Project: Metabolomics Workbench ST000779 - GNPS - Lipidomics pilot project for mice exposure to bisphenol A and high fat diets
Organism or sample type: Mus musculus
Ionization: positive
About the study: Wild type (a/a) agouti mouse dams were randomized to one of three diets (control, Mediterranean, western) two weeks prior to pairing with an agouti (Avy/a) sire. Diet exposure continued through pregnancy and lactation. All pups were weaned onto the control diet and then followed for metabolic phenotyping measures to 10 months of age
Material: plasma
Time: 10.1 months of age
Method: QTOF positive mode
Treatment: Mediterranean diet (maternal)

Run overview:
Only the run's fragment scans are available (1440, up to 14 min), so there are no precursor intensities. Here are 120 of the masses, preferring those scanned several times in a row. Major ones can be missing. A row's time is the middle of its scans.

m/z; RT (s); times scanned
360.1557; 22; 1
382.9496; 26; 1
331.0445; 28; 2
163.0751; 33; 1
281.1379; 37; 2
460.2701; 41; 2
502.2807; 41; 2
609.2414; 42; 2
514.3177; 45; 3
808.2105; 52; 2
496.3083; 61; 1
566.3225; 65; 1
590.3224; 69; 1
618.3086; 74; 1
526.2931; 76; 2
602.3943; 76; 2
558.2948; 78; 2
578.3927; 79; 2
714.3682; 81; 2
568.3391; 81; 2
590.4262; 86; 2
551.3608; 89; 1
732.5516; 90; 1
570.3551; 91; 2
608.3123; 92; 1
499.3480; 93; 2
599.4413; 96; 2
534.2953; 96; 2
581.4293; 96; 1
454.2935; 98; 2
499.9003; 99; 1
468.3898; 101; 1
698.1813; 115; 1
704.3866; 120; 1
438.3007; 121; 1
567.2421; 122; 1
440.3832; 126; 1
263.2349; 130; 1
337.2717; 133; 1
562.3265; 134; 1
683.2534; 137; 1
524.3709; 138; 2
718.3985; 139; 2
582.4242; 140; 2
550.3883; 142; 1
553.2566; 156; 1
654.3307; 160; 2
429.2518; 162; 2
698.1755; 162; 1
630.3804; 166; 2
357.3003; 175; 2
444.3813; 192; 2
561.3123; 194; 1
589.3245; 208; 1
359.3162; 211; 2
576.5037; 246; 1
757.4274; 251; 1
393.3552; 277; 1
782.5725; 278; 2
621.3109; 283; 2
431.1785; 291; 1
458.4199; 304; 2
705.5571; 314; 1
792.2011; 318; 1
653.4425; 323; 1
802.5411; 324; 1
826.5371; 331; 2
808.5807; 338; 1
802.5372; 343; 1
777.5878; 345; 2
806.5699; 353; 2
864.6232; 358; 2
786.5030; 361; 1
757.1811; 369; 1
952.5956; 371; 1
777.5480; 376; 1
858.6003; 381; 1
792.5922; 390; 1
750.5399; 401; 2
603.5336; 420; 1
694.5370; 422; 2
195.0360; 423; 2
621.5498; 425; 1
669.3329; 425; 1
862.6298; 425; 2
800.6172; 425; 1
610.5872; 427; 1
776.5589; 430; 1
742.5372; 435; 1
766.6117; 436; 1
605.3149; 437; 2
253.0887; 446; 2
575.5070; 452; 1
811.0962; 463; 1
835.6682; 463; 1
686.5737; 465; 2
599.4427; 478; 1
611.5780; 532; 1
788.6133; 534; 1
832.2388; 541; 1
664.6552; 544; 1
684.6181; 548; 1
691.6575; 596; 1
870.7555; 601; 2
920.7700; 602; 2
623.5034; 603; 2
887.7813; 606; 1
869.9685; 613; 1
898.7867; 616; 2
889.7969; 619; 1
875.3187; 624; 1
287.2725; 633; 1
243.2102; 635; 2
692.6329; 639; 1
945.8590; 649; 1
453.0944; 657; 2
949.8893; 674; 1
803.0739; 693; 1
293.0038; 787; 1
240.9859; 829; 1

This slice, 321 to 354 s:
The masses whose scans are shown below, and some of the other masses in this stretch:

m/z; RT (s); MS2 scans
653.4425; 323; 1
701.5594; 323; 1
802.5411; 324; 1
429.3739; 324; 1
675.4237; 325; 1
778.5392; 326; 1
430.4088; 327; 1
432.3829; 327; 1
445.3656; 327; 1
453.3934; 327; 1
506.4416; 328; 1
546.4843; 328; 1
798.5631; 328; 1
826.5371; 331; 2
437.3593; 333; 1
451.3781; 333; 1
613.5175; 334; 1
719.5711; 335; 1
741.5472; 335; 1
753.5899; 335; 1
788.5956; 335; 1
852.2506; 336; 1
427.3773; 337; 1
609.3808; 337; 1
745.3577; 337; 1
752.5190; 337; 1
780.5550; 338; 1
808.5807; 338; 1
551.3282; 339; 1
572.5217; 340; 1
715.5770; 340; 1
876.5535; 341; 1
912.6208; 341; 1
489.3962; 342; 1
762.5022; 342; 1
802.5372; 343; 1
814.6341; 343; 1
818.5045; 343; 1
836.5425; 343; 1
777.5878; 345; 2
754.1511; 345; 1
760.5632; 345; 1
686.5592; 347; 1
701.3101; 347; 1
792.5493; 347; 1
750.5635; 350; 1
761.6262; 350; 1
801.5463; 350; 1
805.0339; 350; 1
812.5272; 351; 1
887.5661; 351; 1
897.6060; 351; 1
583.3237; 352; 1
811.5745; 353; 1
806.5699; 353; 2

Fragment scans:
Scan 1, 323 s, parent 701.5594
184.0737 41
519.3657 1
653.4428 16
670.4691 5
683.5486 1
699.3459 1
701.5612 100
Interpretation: sphingomyelin; SM 34:2;O2; C39H77N2O6P; [M+H]+. Only the total of carbons and double bonds is known.

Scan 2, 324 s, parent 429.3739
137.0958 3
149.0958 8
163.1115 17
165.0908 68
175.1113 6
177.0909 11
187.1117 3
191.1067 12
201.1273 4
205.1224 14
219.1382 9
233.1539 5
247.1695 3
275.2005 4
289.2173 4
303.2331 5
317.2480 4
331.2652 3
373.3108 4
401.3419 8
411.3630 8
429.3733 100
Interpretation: Fragments: 205.1224 C13H17O2+, 165.0908 C10H13O2+, 163.1115 C11H15O+. Ion formula C29H49O2+; adduct and structure open.

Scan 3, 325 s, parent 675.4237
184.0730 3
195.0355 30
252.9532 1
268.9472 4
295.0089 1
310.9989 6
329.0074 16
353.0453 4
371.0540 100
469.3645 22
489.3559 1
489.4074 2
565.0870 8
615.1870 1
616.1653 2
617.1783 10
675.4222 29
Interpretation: Ion formula probably C40H60NaO7+. Another ion of the same compound would help confirm this.

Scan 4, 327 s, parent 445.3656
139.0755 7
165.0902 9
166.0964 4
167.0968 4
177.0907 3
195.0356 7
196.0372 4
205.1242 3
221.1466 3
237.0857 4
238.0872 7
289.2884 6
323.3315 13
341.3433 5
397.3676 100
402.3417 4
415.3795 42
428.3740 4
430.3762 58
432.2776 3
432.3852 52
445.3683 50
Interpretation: Ion formula probably C29H49O3+. A better scan would help confirm this.

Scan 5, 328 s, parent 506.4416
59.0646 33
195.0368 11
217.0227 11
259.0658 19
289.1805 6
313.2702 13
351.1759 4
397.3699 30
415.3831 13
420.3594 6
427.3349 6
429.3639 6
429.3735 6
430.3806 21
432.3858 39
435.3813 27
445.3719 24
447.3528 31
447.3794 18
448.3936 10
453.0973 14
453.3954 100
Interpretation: Assigned ions: 453.3954 C28H53O4+, 397.3699 C25H49O3+. Ion formula probably C28H60NO6+.

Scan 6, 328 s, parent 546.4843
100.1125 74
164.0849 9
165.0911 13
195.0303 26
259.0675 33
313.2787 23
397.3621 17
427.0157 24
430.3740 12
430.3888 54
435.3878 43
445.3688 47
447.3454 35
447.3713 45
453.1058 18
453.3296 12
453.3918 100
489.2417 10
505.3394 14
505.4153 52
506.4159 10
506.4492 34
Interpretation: Fragments with one fitting formula: 100.1125 C6H14N+.

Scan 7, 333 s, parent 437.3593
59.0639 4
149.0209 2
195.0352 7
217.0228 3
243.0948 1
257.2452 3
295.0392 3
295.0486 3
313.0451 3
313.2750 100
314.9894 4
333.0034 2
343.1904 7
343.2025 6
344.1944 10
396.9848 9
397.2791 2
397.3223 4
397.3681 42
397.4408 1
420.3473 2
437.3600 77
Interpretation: Tentatively the lipid MG 22:0 (C25H50O4, [M+Na]+). Another ion of the same compound would help confirm this.

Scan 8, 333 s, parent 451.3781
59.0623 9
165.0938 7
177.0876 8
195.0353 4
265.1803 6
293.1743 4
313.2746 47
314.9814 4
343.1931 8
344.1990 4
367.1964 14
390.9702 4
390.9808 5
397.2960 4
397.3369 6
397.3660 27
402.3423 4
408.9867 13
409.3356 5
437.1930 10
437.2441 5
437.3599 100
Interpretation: Peaks explained: 397.3660 C25H49O3+, 313.2746 C19H37O3+. Ion formula probably C28H51O4+.

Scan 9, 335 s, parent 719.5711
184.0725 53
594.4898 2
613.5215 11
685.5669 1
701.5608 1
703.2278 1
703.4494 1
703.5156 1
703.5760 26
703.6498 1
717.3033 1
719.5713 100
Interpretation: Ion C39H80N2O7P+, likely [M+H]+ of C39H79N2O7P; structure open.

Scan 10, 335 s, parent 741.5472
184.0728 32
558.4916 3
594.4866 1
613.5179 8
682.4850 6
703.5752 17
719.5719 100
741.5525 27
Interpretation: Appears at about the same time as scan 9, and the two masses fit one molecule, C39H79N2O7P, as [M+H]+ there and [M+Na]+ here. So this ion is probably C39H79N2NaO7P+.

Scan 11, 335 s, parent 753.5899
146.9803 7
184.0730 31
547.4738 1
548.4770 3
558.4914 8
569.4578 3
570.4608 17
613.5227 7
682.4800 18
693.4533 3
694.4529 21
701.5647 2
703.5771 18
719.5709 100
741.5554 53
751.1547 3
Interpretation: Fragment formulas: 703.5771 C39H80N2O6P+, 184.0730 C5H15NO4P+. Ion formula probably C43H82N2O6P+.

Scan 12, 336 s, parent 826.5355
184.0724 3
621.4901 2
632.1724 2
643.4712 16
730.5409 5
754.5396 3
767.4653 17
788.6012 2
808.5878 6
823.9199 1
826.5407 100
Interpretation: Ion C46H78NNaO8P+, likely [M+Na]+ of C46H78NO8P; structure open.

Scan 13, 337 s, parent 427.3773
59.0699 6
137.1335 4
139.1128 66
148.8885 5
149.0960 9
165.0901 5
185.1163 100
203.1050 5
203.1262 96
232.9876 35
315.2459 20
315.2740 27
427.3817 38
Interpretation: Ion formula probably C26H51O4+. A better scan would help confirm this.

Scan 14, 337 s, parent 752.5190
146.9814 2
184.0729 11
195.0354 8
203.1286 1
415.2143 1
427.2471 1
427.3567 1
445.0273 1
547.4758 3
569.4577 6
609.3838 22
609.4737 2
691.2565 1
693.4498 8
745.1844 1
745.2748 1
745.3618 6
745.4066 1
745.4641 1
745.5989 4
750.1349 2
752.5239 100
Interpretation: Fragments: 693.4498 C37H67NaO8P+, 203.1286 C10H19O4+, 146.9814 C2H5NaO4P+. Ion formula probably C40H76NNaO8P+.

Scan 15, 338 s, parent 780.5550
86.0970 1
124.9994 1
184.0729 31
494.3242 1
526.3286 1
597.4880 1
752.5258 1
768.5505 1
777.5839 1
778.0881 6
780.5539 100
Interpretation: Assigned ions: 752.5258 C42H75NO8P+, 494.3242 C24H49NO7P+, 184.0729 C5H15NO4P+. Fragments are those of a phosphatidylcholine. Mass fits PC 36:5, C44H78NO8P, as [M+H]+.

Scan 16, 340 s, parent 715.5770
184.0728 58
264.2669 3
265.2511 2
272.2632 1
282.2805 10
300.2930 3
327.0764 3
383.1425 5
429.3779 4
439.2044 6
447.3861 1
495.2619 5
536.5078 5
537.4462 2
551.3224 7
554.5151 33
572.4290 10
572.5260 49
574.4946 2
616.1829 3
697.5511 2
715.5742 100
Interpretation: Fragments: 282.2805 C18H36NO+, 184.0728 C5H15NO4P+. Lipid: SM 35:2;O2 (C40H79N2O6P, [M+H]+). Only the total of carbons and double bonds is known.

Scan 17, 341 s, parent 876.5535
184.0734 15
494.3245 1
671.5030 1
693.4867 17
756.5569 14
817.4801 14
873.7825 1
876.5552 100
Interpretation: Tentatively the lipid PC 42:10 (C50H80NO8P, [M+Na]+). Another ion of the same compound would help confirm this.

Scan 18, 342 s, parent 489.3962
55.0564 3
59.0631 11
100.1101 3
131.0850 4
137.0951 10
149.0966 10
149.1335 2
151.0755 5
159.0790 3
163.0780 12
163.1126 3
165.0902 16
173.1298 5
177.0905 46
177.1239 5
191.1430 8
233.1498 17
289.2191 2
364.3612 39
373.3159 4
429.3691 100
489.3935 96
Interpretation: Ion formula probably C31H53O4+. A better scan would help confirm this.

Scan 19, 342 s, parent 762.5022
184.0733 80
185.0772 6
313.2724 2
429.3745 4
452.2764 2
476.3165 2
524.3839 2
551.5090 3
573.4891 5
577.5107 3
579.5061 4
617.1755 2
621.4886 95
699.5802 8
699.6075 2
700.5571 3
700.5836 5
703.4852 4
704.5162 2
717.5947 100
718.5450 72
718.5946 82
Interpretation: Ion formula probably C43H73NO8P+. A better scan would help confirm this.

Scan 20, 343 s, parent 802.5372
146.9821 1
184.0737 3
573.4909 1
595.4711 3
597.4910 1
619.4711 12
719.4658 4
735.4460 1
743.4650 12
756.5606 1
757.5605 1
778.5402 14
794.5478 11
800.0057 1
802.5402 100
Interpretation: Appears at about the same time as scan 15, and the two masses fit one molecule, C44H78NO8P, as [M+H]+ there and [M+Na]+ here. The ion is then C44H78NNaO8P+.

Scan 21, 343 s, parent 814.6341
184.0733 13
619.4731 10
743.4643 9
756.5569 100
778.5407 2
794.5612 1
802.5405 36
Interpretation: Ion C46H89NO8P+, likely [M+H]+ of C46H88NO8P; structure open. Likely class: Glycerophospholipids.

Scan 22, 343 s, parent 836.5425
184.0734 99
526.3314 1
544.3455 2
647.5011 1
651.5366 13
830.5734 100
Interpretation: Ion formula probably C46H79NO10P+.

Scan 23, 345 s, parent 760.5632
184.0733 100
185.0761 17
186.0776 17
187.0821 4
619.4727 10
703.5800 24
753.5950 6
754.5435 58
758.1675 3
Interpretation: Ion formula probably C45H79NO6P+.

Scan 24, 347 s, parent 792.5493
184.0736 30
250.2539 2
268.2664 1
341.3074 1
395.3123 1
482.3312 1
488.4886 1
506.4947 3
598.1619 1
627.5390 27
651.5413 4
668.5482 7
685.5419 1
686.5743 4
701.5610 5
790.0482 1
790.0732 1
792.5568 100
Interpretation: Assigned product ions: 686.5743 C43H76NO5+, 184.0736 C5H15NO4P+. Ion formula probably C45H79NO8P+. Likely class: Glycerophospholipids.

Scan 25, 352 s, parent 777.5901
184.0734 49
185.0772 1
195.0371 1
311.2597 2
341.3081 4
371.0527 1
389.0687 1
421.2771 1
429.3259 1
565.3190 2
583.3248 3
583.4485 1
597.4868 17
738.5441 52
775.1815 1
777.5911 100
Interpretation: Ion formula probably C45H82N2O6P+.

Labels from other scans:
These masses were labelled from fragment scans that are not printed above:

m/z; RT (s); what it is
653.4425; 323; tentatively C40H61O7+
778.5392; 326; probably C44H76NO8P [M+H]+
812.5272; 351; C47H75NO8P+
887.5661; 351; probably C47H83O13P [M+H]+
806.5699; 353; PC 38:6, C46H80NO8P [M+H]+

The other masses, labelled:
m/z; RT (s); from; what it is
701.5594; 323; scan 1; SM 34:2;O2, C39H77N2O6P [M+H]+
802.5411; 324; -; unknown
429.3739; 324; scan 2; C29H49O2+
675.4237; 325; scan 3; tentatively C40H60NaO7+
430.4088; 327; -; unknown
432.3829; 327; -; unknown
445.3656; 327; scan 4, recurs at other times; tentatively C29H49O3+ (perhaps background, or a peak's tail)
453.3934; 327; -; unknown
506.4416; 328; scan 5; tentatively C28H60NO6+
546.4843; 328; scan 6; unknown
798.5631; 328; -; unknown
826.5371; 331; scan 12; probably C46H78NO8P [M+Na]+
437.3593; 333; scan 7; tentatively MG 22:0, C25H50O4 [M+Na]+
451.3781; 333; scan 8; tentatively C28H51O4+
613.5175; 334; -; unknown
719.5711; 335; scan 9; probably C39H79N2O7P [M+H]+
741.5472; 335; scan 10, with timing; probably [M+Na]+ of the molecule that gives 719.5711 (C39H79N2O7P)
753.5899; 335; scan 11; tentatively C43H82N2O6P+
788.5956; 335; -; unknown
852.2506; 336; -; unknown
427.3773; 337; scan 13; tentatively C26H51O4+
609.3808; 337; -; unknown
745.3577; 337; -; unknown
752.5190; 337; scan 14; tentatively C40H76NNaO8P+
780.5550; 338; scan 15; PC 36:5, C44H78NO8P [M+H]+
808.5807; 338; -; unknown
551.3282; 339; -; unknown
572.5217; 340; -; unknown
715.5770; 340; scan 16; SM 35:2;O2, C40H79N2O6P [M+H]+
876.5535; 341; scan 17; tentatively PC 42:10, C50H80NO8P [M+Na]+
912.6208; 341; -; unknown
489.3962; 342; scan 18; tentatively C31H53O4+
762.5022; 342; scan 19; tentatively C43H73NO8P+
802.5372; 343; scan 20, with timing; probably [M+Na]+ of the molecule that gives 780.5550 (PC 36:5)
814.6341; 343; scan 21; probably C46H88NO8P [M+H]+
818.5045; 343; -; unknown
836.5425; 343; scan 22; tentatively C46H79NO10P+
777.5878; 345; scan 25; tentatively C45H82N2O6P+
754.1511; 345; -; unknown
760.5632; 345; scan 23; tentatively C45H79NO6P+
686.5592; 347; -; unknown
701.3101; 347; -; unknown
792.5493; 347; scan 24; tentatively C45H79NO8P+
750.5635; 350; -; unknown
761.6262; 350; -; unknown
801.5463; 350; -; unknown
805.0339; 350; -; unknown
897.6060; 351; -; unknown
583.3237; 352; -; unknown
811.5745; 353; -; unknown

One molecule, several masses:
- At 335 s, 2 masses probably come from one molecule, C39H79N2O7P: 719.5711 [M+H]+ and 741.5472 [M+Na]+.
- At 338 s, 2 masses probably come from one molecule, PC 36:5 (C44H78NO8P): 780.5550 [M+H]+ and 802.5372 [M+Na]+.